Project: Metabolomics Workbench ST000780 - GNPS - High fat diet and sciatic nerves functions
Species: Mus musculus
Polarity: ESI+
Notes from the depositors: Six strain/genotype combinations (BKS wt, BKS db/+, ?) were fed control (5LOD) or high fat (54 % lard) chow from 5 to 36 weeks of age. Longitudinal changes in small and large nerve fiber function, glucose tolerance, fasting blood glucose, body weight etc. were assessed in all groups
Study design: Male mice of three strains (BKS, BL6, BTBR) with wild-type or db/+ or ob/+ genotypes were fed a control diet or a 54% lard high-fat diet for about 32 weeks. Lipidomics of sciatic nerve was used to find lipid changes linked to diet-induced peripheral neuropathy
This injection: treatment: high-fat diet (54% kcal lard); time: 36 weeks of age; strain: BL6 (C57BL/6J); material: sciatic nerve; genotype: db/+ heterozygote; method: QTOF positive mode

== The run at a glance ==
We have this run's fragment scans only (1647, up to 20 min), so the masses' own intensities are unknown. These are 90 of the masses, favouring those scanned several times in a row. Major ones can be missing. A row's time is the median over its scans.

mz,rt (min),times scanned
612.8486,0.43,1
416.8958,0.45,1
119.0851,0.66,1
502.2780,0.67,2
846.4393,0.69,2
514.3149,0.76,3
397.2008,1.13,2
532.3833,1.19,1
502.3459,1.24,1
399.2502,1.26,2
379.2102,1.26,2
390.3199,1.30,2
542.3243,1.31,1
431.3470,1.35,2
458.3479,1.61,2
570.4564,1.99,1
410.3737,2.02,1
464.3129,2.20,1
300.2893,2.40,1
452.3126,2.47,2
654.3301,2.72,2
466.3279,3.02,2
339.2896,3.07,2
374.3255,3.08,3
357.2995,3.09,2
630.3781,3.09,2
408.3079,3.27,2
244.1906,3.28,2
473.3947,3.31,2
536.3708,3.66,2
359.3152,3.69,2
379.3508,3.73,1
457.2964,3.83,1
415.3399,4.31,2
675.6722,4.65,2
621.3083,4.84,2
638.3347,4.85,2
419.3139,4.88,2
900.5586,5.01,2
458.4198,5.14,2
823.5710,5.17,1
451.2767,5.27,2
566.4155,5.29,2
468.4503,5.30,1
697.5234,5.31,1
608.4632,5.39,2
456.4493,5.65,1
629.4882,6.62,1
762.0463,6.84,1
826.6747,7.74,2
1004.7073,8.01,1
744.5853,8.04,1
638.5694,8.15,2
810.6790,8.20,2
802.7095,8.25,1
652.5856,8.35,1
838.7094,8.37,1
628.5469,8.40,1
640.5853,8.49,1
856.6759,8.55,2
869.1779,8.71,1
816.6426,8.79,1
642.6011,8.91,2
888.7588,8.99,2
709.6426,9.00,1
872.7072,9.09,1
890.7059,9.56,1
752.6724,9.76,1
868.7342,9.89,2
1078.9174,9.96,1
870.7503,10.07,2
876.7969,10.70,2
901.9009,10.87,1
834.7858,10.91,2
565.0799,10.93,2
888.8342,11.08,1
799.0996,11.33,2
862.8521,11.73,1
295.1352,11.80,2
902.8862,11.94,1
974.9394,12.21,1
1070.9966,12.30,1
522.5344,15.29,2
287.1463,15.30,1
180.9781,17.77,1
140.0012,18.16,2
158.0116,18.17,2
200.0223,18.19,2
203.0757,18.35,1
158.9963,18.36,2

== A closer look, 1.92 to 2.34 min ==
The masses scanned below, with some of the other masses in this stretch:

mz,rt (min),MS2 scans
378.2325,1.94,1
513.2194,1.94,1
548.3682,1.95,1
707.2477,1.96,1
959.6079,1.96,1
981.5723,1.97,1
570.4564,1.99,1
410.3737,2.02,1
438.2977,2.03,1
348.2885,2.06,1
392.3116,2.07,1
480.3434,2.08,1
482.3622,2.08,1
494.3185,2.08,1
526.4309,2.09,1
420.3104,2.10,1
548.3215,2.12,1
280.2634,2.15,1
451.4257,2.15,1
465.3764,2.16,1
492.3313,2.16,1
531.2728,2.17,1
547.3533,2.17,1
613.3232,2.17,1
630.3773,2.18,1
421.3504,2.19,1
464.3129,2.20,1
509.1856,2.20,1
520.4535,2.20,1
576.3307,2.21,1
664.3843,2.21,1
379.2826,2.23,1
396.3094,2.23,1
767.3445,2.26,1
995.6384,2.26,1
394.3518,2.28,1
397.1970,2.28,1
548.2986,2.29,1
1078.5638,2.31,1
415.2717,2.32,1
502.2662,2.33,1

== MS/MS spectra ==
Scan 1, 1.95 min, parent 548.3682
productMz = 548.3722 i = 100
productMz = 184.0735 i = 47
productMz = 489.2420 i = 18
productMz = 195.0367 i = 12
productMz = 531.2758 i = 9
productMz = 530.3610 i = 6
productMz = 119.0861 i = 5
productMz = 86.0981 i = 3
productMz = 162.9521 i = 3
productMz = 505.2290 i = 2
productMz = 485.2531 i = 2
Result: Lipid: LPC 20:2 (C28H54NO7P, [M+H]+). Double-bond position and branching are not determined.
Peak formulas, by exact mass:
- 119.0861 C9H11+
- 184.0735 C5H15NO4P+
- 530.3610 C28H53NO6P+ loss of H2O
- 548.3722 C28H55NO7P+ precursor

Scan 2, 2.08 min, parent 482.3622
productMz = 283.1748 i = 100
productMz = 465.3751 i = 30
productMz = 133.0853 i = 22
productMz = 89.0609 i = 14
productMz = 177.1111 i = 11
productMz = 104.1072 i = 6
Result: Tentative composition C24H53NO6P+.

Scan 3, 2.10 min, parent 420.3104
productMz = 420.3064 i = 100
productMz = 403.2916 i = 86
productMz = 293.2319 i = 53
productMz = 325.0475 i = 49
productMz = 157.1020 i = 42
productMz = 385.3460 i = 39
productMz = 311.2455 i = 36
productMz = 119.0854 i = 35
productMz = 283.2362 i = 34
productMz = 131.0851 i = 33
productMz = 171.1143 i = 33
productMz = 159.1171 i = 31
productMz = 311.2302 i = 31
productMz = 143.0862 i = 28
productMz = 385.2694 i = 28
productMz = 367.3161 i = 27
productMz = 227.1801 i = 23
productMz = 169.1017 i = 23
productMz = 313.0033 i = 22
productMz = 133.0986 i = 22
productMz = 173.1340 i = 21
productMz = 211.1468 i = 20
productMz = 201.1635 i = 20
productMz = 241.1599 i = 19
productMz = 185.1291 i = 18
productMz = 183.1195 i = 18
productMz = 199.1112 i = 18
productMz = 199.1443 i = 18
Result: Low-mass fragments fit 169.1017 C13H13+, 159.1171 C12H15+, 157.1020 C12H13+, 143.0862 C11H11+, 119.0854 C9H11+.

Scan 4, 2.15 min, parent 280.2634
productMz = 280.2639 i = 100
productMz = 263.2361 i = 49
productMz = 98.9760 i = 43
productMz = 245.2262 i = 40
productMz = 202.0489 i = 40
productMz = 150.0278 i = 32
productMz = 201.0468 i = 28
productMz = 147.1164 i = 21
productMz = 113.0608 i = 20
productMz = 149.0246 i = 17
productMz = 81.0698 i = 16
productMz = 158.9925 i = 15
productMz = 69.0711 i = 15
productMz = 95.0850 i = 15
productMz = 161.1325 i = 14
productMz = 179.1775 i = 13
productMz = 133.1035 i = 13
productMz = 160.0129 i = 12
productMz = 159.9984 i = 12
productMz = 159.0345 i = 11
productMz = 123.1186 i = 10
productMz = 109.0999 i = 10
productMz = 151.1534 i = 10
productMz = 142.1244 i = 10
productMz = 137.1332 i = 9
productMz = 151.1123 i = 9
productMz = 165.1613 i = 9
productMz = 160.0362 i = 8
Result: Tentative composition C18H34NO+.

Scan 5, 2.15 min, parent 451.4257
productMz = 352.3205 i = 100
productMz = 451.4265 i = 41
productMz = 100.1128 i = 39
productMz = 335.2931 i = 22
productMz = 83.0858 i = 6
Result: Formula candidates: C28H55N2O2+, score 0.70. Assuming C28H55N2O2+: assigned ions: 352.3205 C22H42NO2+, 335.2931 C22H39O2+, 100.1128 C6H14N+, 83.0858 C6H11+.

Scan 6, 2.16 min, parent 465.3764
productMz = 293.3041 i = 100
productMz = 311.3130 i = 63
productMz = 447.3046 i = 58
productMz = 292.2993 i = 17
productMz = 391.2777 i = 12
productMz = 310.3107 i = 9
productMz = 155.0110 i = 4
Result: Tentative composition C25H53O7+. This ion alone may not settle the call.

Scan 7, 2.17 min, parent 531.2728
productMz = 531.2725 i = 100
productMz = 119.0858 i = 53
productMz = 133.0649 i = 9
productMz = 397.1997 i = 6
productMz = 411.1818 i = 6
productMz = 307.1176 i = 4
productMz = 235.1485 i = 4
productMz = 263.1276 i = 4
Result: Tentative composition C33H39O6+. This ion alone may not settle the call. (p = 0.57).
Peak formulas, by exact mass:
- 119.0858 C9H11+
- 133.0649 C9H9O+
- 235.1485 C18H19+
- 263.1276 C15H19O4+
- 307.1176 C16H19O6+
- 397.1997 C24H29O5+ loss of C9H10O
- 411.1818 C24H27O6+ loss of C9H12
- 531.2725 C33H39O6+ precursor

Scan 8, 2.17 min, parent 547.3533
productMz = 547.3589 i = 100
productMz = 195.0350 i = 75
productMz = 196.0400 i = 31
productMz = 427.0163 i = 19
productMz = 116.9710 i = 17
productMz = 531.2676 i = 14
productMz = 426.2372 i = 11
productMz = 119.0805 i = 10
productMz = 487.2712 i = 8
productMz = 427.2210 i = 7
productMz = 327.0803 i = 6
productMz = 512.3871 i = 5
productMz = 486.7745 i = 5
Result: Tentative composition C26H54NNaO7P+. What was isolated is the M+1 isotope of that ion.

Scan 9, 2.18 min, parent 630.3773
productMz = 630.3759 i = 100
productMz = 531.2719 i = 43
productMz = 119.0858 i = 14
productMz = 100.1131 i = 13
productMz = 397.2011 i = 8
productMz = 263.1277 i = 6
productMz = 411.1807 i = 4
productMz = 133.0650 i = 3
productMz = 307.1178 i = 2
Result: Low-mass fragments fit 119.0858 C9H11+, 100.1131 C6H14N+. Formula candidates: C39H52NO6+, score 0.29; C32H57NO9P+, score 0.10.

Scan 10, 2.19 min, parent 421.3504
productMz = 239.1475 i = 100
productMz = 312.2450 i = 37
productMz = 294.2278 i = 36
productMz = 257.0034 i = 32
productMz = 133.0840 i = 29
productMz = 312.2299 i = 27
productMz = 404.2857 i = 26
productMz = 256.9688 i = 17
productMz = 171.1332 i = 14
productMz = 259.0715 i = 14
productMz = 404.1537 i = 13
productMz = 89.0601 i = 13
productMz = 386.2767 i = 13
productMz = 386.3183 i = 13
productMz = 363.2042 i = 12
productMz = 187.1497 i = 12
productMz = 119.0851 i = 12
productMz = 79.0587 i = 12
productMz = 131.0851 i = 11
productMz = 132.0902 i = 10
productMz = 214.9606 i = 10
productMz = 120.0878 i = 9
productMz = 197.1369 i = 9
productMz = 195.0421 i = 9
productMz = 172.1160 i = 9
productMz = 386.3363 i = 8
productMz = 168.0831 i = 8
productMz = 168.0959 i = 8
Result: Tentative composition C23H49O6+. A better scan would help confirm this.

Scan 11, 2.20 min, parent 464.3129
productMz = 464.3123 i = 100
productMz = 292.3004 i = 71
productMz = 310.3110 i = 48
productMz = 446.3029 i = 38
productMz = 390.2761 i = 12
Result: Ion formula C23H47NO6P+; adduct and structure open. (p = 1.00). Class: Glycerophospholipids.
Peak formulas, by exact mass:
- 292.3004 C20H38N+ loss of C3H9O6P
- 310.3110 C20H40NO+ loss of C3H7O5P
- 390.2761 C20H41NO4P+ loss of C3H6O2
- 446.3029 C23H45NO5P+ loss of H2O
- 464.3123 C23H47NO6P+ precursor

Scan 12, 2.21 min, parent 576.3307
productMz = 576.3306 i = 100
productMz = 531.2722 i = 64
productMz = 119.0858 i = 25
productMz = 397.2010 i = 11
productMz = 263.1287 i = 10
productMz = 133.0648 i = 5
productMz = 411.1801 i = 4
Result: Low-mass fragments fit 119.0858 C9H11+. Formula candidates: C35H46NO6+, score 0.37; C28H51NO9P+, score 0.12.

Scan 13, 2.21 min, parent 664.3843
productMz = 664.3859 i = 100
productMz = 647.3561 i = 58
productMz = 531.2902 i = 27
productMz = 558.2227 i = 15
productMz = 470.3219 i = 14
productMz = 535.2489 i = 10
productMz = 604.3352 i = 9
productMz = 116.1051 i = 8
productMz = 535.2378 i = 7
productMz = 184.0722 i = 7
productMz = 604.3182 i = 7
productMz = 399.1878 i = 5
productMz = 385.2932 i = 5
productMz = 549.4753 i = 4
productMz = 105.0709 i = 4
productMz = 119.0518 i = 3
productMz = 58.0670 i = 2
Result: Low-mass fragments fit 105.0709 C8H9+.

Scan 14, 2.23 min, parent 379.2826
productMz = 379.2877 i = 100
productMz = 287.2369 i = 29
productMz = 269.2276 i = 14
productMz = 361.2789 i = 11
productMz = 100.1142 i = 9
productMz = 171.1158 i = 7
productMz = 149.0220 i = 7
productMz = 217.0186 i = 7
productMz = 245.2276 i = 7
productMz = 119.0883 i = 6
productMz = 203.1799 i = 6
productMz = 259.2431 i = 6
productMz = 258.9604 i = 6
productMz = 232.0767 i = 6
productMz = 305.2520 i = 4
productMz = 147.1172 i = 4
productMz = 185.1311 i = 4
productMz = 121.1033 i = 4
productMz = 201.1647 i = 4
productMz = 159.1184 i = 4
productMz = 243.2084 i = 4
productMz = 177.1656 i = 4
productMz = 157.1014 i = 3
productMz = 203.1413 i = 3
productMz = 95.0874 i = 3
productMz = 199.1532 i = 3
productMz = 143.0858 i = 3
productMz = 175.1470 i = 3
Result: Ion formula C23H39O4+; adduct and structure open. A better scan would help confirm this.

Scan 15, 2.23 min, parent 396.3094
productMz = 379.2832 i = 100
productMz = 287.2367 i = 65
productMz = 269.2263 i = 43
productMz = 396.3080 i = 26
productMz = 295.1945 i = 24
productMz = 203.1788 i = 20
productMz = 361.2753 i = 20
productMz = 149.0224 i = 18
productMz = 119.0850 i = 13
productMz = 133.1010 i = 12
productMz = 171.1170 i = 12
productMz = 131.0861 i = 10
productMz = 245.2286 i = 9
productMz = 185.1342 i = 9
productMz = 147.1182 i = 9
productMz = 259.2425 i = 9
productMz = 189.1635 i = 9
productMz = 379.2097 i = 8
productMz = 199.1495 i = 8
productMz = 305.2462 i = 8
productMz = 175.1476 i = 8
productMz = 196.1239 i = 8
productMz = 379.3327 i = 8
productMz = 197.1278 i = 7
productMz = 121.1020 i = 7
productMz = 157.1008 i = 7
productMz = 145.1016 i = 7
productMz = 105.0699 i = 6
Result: A weak lead: MG 20:4, C23H38O4, [M+NH4]+. (p = 0.65).
Peak formulas, by exact mass:
- 105.0699 C8H9+
- 119.0850 C9H11+
- 121.1020 C9H13+
- 131.0861 C10H11+
- 133.1010 C10H13+
- 145.1016 C11H13+
- 147.1182 C11H15+
- 157.1008 C12H13+
- 171.1170 C13H15+
- 175.1476 C13H19+
- 189.1635 C14H21+
- 199.1495 C15H19+
- 203.1788 C15H23+ loss of C8H19NO4
- 245.2286 C18H29+ loss of C5H13NO4
- 259.2425 C19H31+ loss of C4H11NO4
- 269.2263 C20H29+
- 287.2367 C20H31O+
- 305.2462 C20H33O2+ loss of C3H9NO2
- 361.2753 C23H37O3+ loss of H2O + NH3
- 379.2832 C23H39O4+ loss of NH3
- 396.3080 C23H42NO4+ precursor

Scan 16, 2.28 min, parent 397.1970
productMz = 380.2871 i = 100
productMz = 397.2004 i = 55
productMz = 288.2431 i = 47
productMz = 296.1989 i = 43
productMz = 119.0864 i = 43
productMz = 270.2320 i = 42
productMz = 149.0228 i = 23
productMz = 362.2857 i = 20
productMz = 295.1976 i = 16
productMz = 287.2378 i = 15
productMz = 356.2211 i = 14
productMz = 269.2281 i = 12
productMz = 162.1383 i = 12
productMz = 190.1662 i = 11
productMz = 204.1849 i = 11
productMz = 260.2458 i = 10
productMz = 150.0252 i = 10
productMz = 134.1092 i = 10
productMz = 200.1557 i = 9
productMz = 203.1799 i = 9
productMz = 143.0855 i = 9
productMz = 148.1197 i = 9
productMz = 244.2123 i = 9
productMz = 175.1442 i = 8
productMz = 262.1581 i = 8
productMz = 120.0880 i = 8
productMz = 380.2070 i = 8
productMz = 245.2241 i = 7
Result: Low-mass fragments fit 143.0855 C11H11+, 119.0864 C9H11+.

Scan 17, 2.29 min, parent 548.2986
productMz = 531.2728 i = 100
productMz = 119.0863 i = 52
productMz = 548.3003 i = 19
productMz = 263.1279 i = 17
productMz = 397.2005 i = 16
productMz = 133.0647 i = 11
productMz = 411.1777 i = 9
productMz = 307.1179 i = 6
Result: Ion C33H42NO6+, likely [M+NH4]+ of C33H38O6; structure open. (p = 0.90).
Peak formulas, by exact mass:
- 119.0863 C9H11+
- 133.0647 C9H9O+
- 263.1279 C15H19O4+
- 307.1179 C16H19O6+
- 397.2005 C24H29O5+ loss of C9H13NO
- 531.2728 C33H39O6+ loss of NH3
- 548.3003 C33H42NO6+ precursor

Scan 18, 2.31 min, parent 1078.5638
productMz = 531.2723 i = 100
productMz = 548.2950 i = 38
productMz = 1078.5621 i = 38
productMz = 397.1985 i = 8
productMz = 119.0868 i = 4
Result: Comes out with scan 17, and together they fit one molecule, C33H38O6, as [M+NH4]+ there and [2M+NH4]+ here. That would make the ion C66H80NO12+.

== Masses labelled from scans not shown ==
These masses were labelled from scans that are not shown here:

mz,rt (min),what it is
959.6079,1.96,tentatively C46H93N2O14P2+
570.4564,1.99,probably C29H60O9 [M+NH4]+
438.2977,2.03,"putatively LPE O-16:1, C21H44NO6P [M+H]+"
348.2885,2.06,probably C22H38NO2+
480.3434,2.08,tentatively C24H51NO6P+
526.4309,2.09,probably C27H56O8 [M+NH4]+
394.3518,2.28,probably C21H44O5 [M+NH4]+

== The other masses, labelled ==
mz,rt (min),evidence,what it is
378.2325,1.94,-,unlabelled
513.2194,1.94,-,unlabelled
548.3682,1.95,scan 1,"LPC 20:2, C28H54NO7P [M+H]+"
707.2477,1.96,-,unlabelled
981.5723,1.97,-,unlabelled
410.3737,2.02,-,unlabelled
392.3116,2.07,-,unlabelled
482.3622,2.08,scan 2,tentatively C24H53NO6P+
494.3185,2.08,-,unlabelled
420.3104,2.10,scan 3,unlabelled
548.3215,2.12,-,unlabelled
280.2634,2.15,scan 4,tentatively C18H34NO+
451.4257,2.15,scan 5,unlabelled
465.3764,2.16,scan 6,tentatively C25H53O7+
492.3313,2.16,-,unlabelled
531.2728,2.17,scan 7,tentatively C33H39O6+
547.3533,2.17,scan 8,perhaps an isotope peak of C26H54NNaO7P+
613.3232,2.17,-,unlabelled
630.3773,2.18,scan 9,unlabelled
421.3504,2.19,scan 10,tentatively C23H49O6+
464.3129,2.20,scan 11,C23H47NO6P+
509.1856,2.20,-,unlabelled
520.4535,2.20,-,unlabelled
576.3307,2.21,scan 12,unlabelled
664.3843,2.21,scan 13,unlabelled
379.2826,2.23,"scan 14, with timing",probably [M+H]+ of the molecule that gives 396.3094 (tentatively MG 20:4)
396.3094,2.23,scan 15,"tentatively MG 20:4, C23H38O4 [M+NH4]+"
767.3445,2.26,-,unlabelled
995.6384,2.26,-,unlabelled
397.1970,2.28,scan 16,unlabelled
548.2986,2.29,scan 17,probably C33H38O6 [M+NH4]+
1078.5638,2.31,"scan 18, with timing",probably [2M+NH4]+ of the molecule that gives 548.2986 (C33H38O6)
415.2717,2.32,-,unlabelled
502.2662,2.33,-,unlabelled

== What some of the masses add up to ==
- At 2.23 min, 2 masses probably come from one molecule, tentatively MG 20:4 (C23H38O4): 396.3094 [M+NH4]+ and 379.2826 [M+H]+.
- At 2.29 min, 2 masses probably come from one molecule, C33H38O6: 548.2986 [M+NH4]+ and 1078.5638 [2M+NH4]+.